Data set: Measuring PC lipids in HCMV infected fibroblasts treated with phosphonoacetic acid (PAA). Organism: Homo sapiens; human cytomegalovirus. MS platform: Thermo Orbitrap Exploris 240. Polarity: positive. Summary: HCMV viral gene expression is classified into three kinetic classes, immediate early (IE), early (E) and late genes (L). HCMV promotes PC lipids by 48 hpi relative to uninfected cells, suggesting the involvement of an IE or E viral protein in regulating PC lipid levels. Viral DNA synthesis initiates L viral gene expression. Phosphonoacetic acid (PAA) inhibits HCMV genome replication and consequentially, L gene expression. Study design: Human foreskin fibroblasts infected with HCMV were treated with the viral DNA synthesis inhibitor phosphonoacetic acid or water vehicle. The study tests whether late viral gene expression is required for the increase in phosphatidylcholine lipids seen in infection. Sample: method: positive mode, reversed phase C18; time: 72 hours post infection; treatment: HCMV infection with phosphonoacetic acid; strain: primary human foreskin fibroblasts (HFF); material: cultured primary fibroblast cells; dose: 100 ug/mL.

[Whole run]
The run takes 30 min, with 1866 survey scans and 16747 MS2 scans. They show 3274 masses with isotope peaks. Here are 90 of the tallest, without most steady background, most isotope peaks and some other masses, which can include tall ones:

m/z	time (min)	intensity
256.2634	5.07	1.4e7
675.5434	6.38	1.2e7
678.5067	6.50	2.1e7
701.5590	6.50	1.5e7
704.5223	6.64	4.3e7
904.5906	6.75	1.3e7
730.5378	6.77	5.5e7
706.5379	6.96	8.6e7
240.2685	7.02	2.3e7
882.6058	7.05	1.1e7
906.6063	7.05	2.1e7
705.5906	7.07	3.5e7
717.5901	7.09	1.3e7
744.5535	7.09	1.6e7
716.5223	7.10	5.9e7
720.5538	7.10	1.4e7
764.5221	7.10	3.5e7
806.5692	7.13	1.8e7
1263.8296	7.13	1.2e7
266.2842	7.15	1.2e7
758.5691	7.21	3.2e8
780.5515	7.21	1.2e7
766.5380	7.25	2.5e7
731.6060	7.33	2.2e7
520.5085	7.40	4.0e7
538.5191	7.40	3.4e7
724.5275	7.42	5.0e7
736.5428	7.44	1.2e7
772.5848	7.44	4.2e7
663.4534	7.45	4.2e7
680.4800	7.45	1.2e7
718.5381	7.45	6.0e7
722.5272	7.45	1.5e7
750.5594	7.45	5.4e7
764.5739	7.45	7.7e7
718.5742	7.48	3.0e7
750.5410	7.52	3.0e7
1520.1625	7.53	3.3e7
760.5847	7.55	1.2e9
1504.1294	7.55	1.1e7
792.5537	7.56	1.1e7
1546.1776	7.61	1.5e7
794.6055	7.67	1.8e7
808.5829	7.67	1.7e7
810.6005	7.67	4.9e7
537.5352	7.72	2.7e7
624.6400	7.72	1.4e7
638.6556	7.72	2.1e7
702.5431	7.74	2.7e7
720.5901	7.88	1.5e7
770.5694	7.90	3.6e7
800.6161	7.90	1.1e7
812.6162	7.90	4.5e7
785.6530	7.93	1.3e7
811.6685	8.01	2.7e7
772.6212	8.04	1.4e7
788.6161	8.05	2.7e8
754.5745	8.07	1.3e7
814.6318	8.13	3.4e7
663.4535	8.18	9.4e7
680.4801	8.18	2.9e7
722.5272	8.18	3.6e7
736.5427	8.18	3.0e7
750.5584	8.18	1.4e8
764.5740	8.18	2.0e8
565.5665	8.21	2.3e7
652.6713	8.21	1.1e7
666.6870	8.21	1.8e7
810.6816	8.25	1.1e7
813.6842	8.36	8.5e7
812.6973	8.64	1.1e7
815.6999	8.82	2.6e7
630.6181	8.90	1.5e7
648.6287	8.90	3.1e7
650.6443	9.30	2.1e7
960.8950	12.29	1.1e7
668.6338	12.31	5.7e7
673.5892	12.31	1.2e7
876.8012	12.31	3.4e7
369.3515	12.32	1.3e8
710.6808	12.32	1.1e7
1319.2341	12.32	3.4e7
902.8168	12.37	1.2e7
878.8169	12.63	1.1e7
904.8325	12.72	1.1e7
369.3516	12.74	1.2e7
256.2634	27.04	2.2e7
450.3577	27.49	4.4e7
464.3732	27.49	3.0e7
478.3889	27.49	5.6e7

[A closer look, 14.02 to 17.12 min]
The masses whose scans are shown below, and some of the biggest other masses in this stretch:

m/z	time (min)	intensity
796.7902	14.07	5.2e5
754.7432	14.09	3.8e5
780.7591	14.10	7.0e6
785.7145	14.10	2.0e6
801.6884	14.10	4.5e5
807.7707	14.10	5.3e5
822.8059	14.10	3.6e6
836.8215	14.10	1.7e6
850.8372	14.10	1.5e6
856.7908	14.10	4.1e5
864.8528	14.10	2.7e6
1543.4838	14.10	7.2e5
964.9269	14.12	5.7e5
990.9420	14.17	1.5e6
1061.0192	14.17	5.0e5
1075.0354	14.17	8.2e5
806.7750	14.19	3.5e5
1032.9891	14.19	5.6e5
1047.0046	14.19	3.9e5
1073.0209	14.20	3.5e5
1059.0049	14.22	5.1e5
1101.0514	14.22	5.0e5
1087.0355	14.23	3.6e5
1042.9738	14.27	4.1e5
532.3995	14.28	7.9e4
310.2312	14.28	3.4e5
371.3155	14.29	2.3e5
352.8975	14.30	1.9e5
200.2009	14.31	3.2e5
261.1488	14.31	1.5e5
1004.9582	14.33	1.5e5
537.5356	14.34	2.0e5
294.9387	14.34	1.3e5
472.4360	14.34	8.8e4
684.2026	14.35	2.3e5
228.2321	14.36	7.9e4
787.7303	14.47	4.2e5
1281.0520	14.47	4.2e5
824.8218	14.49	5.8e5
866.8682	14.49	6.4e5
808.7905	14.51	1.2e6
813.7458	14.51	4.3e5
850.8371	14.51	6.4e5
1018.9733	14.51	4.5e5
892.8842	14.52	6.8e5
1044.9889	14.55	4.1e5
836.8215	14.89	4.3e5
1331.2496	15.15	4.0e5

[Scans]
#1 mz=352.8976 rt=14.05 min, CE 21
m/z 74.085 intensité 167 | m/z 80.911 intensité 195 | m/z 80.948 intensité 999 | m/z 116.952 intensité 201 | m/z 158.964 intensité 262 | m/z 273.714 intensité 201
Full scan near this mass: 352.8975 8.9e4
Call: Reads as inorganic or metal-containing ion. (p = 0.65)

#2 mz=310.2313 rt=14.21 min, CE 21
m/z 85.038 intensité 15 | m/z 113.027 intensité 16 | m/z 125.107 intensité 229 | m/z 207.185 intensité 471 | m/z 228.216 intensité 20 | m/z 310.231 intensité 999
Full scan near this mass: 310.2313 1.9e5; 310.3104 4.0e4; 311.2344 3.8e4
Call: Tentative composition C17H32N3S+. This scan alone may not settle the call. (p = 0.79).
Peak formulas, by exact mass: m/z 125.107 C7H13N2+; m/z 207.185 C13H23N2+; m/z 310.231 C17H32N3S+ (precursor)
Chance of each structure for C17H31N3S [M+H]+: 0.10 N,N'-dicyclohexylthiomorpholine-4-carboximidamide, C1CCC(N=C(NC2CCCCC2)N2CCSCC2)CC1; 0.90 other

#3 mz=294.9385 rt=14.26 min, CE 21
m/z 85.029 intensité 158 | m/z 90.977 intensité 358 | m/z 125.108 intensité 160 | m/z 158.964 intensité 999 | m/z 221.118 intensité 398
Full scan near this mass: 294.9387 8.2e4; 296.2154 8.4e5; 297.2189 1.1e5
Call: Reads as salt cluster ion. (p = 0.80)

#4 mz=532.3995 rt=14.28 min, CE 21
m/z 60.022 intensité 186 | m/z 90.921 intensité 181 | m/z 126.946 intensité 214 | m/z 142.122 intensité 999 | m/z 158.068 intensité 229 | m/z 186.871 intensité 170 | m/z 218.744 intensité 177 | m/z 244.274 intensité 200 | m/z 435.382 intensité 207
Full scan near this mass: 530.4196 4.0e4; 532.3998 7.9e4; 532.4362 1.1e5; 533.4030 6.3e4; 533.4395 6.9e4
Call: Unassigned. The spectrum may be mixed.

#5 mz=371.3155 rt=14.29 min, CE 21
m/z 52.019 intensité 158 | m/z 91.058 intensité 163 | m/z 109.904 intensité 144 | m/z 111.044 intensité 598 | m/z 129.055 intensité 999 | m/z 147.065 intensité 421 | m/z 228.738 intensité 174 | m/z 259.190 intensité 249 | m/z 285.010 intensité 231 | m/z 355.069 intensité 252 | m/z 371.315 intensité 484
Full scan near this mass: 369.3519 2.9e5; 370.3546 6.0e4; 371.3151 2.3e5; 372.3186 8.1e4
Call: Likely Di(2-ethylhexyl) adipate, CCCCC(CC)COC(=O)CCCCC(=O)OCC(CC)CCCC (C22H42O4, [M+H]+). (p = 0.71). Likely class: Fatty Acyls.
Peak formulas, by exact mass: m/z 111.044 C6H7O2+; m/z 129.055 C6H9O3+; m/z 147.065 C6H11O4+; m/z 259.190 C14H27O4+ (piece *OC(=O)CCCCC(=O)OCC(CC)CCCC); m/z 371.315 C22H43O4+ (precursor)
Chance of each structure for C22H42O4 [M+H]+: 0.71 Di(2-ethylhexyl) adipate, CCCCC(CC)COC(=O)CCCCC(=O)OCC(CC)CCCC; 0.07 Dioctyl adipate, CCCCCCCCOC(=O)CCCCC(=O)OCCCCCCCC; 0.22 other

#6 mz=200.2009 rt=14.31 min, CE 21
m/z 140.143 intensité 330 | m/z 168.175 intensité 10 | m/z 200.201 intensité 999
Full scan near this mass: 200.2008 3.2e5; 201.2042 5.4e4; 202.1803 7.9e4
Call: Ion C12H26NO+, likely [M+H]+ of C12H25NO; structure open. (p = 0.76).
Peak formulas, by exact mass: m/z 140.143 C9H18N+; m/z 200.201 C12H26NO+ (precursor)

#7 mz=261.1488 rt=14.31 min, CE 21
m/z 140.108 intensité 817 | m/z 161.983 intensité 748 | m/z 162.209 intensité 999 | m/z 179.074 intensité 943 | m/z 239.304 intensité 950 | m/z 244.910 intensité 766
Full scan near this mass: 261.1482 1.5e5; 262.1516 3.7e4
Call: Tentative composition C16H21O3+. This ion alone may not settle the call.

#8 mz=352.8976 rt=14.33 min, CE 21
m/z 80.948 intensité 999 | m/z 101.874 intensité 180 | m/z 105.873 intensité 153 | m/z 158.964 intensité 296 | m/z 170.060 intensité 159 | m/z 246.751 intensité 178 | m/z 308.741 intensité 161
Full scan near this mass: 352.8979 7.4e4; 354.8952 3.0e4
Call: Reads as inorganic or metal-containing ion. (p = 0.65)

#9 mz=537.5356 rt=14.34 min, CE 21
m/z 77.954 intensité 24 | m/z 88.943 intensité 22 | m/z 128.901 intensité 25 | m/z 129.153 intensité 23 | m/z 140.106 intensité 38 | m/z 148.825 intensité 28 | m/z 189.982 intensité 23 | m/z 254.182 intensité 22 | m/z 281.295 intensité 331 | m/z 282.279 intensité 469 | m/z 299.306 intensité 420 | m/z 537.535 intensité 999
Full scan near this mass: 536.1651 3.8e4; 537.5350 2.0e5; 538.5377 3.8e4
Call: [M+H]+ of C34H68N2O2; probably N-[2-(hexadecanoylamino)ethyl]hexadecanamide, CCCCCCCCCCCCCCCC(=O)NCCNC(=O)CCCCCCCCCCCCCCC or a near isomer. (p = 0.71). Likely class: Fatty Acyls.
Peak formulas, by exact mass: m/z 281.295 C18H37N2+; m/z 282.279 C18H36NO+; m/z 299.306 C18H39N2O+; m/z 537.535 C34H69N2O2+ (precursor)

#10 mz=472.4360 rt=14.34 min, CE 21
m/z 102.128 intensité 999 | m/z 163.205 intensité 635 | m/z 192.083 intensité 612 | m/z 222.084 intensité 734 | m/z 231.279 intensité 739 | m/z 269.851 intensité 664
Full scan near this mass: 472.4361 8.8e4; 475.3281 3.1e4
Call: Tentative composition C28H58NO4+. Much of the strong signal is not assigned to this ion.

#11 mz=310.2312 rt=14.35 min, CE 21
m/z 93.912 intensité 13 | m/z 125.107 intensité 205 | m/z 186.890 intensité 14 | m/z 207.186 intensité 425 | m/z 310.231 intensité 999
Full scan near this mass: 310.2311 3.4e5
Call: Ion C17H32N3S+, likely [M+H]+ of C17H31N3S; structure open. (p = 0.70).
Peak formulas, by exact mass: m/z 125.107 C7H13N2+; m/z 207.186 C13H23N2+; m/z 310.231 C17H32N3S+ (precursor)

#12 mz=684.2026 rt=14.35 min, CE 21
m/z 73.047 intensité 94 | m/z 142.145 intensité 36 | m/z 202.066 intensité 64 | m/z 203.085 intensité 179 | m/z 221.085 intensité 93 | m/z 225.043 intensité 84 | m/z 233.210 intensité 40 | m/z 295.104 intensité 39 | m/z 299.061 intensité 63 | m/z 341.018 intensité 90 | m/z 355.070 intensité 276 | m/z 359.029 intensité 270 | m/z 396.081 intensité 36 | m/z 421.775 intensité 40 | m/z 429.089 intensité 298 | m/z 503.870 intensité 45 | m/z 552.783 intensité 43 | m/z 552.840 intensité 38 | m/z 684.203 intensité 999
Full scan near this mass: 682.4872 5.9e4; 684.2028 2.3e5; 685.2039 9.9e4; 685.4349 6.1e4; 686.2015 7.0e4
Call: Reads as siloxane background ion. (p = 0.95)

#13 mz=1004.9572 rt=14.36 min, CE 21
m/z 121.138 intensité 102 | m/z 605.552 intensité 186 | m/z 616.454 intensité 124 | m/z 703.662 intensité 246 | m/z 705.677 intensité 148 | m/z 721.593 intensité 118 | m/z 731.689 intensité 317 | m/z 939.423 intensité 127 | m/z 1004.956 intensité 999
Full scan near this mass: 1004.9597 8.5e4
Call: triacylglycerol; TG 61:1; C64H122O6; [M+NH4]+. Only the total of carbons and double bonds is known.
Peak formulas, by exact mass: m/z 705.677 C46H89O4+; m/z 731.689 C48H91O4+; m/z 1004.956 C64H126NO6+ (precursor)

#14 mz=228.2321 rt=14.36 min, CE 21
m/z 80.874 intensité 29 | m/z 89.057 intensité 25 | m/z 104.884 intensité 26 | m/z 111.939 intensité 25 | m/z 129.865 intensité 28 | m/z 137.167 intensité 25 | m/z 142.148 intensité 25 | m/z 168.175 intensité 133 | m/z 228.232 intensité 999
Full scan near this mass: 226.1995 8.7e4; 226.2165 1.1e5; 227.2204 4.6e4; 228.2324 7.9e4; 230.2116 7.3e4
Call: Tentative composition C14H30NO+.

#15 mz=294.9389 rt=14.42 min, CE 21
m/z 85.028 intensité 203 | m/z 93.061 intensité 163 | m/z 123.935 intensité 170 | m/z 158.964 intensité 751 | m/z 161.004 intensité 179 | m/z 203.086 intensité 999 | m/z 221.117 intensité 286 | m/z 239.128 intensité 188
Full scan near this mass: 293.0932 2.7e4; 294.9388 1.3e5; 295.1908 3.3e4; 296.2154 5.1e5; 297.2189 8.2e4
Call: Reads as salt cluster ion. This scan alone may not settle the call. (p = 0.94)

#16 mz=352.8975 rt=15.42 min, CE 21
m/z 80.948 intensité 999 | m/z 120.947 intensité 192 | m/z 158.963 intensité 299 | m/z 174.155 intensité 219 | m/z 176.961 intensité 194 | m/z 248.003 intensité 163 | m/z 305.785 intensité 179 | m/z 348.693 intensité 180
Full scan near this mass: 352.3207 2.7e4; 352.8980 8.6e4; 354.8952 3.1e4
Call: Reads as inorganic or metal-containing ion. (p = 0.65)

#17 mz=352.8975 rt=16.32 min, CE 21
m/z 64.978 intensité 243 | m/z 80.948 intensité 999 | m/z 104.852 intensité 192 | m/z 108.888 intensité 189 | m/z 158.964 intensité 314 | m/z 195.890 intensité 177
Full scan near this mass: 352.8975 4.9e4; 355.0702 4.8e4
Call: Reads as inorganic or metal-containing ion. (p = 0.80)

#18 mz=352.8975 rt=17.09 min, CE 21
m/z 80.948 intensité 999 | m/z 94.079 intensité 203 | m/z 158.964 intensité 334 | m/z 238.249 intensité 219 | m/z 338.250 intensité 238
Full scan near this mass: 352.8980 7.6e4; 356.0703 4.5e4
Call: Probably not a sample metabolite as such: salt cluster ion, C4O4ClF6Na4+. This scan alone may not settle the call. (p = 0.94)

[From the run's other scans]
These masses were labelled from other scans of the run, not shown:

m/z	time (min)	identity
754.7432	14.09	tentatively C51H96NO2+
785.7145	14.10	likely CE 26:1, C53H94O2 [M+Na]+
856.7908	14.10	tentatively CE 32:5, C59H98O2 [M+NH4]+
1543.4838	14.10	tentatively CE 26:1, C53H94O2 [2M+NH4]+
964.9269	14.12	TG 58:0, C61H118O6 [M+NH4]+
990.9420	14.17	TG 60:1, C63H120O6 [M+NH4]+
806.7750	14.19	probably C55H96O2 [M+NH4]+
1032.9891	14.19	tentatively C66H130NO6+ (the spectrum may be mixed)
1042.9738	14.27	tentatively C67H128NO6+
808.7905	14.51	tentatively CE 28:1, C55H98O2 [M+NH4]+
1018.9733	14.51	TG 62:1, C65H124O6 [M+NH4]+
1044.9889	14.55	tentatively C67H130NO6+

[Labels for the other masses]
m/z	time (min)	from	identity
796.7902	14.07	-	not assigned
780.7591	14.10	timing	probably [M+NH4]+ of the molecule that gives 785.7145 (likely CE 26:1)
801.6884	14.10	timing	probably [M+K]+ of the molecule that gives 785.7145 (likely CE 26:1)
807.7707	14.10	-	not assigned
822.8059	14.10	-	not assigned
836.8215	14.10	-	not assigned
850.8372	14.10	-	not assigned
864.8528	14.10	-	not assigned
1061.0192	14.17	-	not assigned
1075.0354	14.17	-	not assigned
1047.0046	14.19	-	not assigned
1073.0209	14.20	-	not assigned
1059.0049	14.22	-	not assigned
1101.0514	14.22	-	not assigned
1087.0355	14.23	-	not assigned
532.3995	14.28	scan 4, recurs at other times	not assigned (perhaps background, or a peak's tail)
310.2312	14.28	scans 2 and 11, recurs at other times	probably C17H31N3S [M+H]+ (perhaps background, or a peak's tail)
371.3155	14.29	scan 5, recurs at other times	likely Di(2-ethylhexyl) adipate, C22H42O4 [M+H]+, usually a lab contaminant (perhaps background, or a peak's tail)
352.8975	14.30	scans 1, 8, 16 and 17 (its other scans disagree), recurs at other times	probably an inorganic or metal-containing ion (perhaps background, or a peak's tail)
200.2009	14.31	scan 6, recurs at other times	probably C12H25NO [M+H]+ (perhaps background, or a peak's tail)
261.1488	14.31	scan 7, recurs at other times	tentatively C16H21O3+ (perhaps background, or a peak's tail)
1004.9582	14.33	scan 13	TG 61:1, C64H122O6 [M+NH4]+
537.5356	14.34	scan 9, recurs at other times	likely N-[2-(hexadecanoylamino)ethyl]hexadecanamide or an isomer, C34H68N2O2 [M+H]+, usually a lab contaminant (perhaps background, or a peak's tail)
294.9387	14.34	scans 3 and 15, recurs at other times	probably a salt cluster ion (perhaps background, or a peak's tail)
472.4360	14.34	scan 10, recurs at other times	tentatively C28H58NO4+ (the spectrum may be mixed) (perhaps background, or a peak's tail)
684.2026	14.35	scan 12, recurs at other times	probably a siloxane background ion (perhaps background, or a peak's tail)
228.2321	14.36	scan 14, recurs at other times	tentatively C14H30NO+ (perhaps background, or a peak's tail)
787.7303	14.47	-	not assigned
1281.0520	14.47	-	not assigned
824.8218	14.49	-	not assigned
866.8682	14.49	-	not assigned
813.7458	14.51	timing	probably [M+Na]+ of the molecule that gives 808.7905 (tentatively CE 28:1)
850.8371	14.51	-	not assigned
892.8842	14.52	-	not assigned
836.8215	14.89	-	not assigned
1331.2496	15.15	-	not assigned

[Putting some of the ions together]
- At 14.10 min, 3 masses probably come from one molecule, likely CE 26:1 (C53H94O2): 785.7145 [M+Na]+, 780.7591 [M+NH4]+ and 801.6884 [M+K]+.
- At 14.51 min, 2 masses probably come from one molecule, tentatively CE 28:1 (C55H98O2): 808.7905 [M+NH4]+ and 813.7458 [M+Na]+.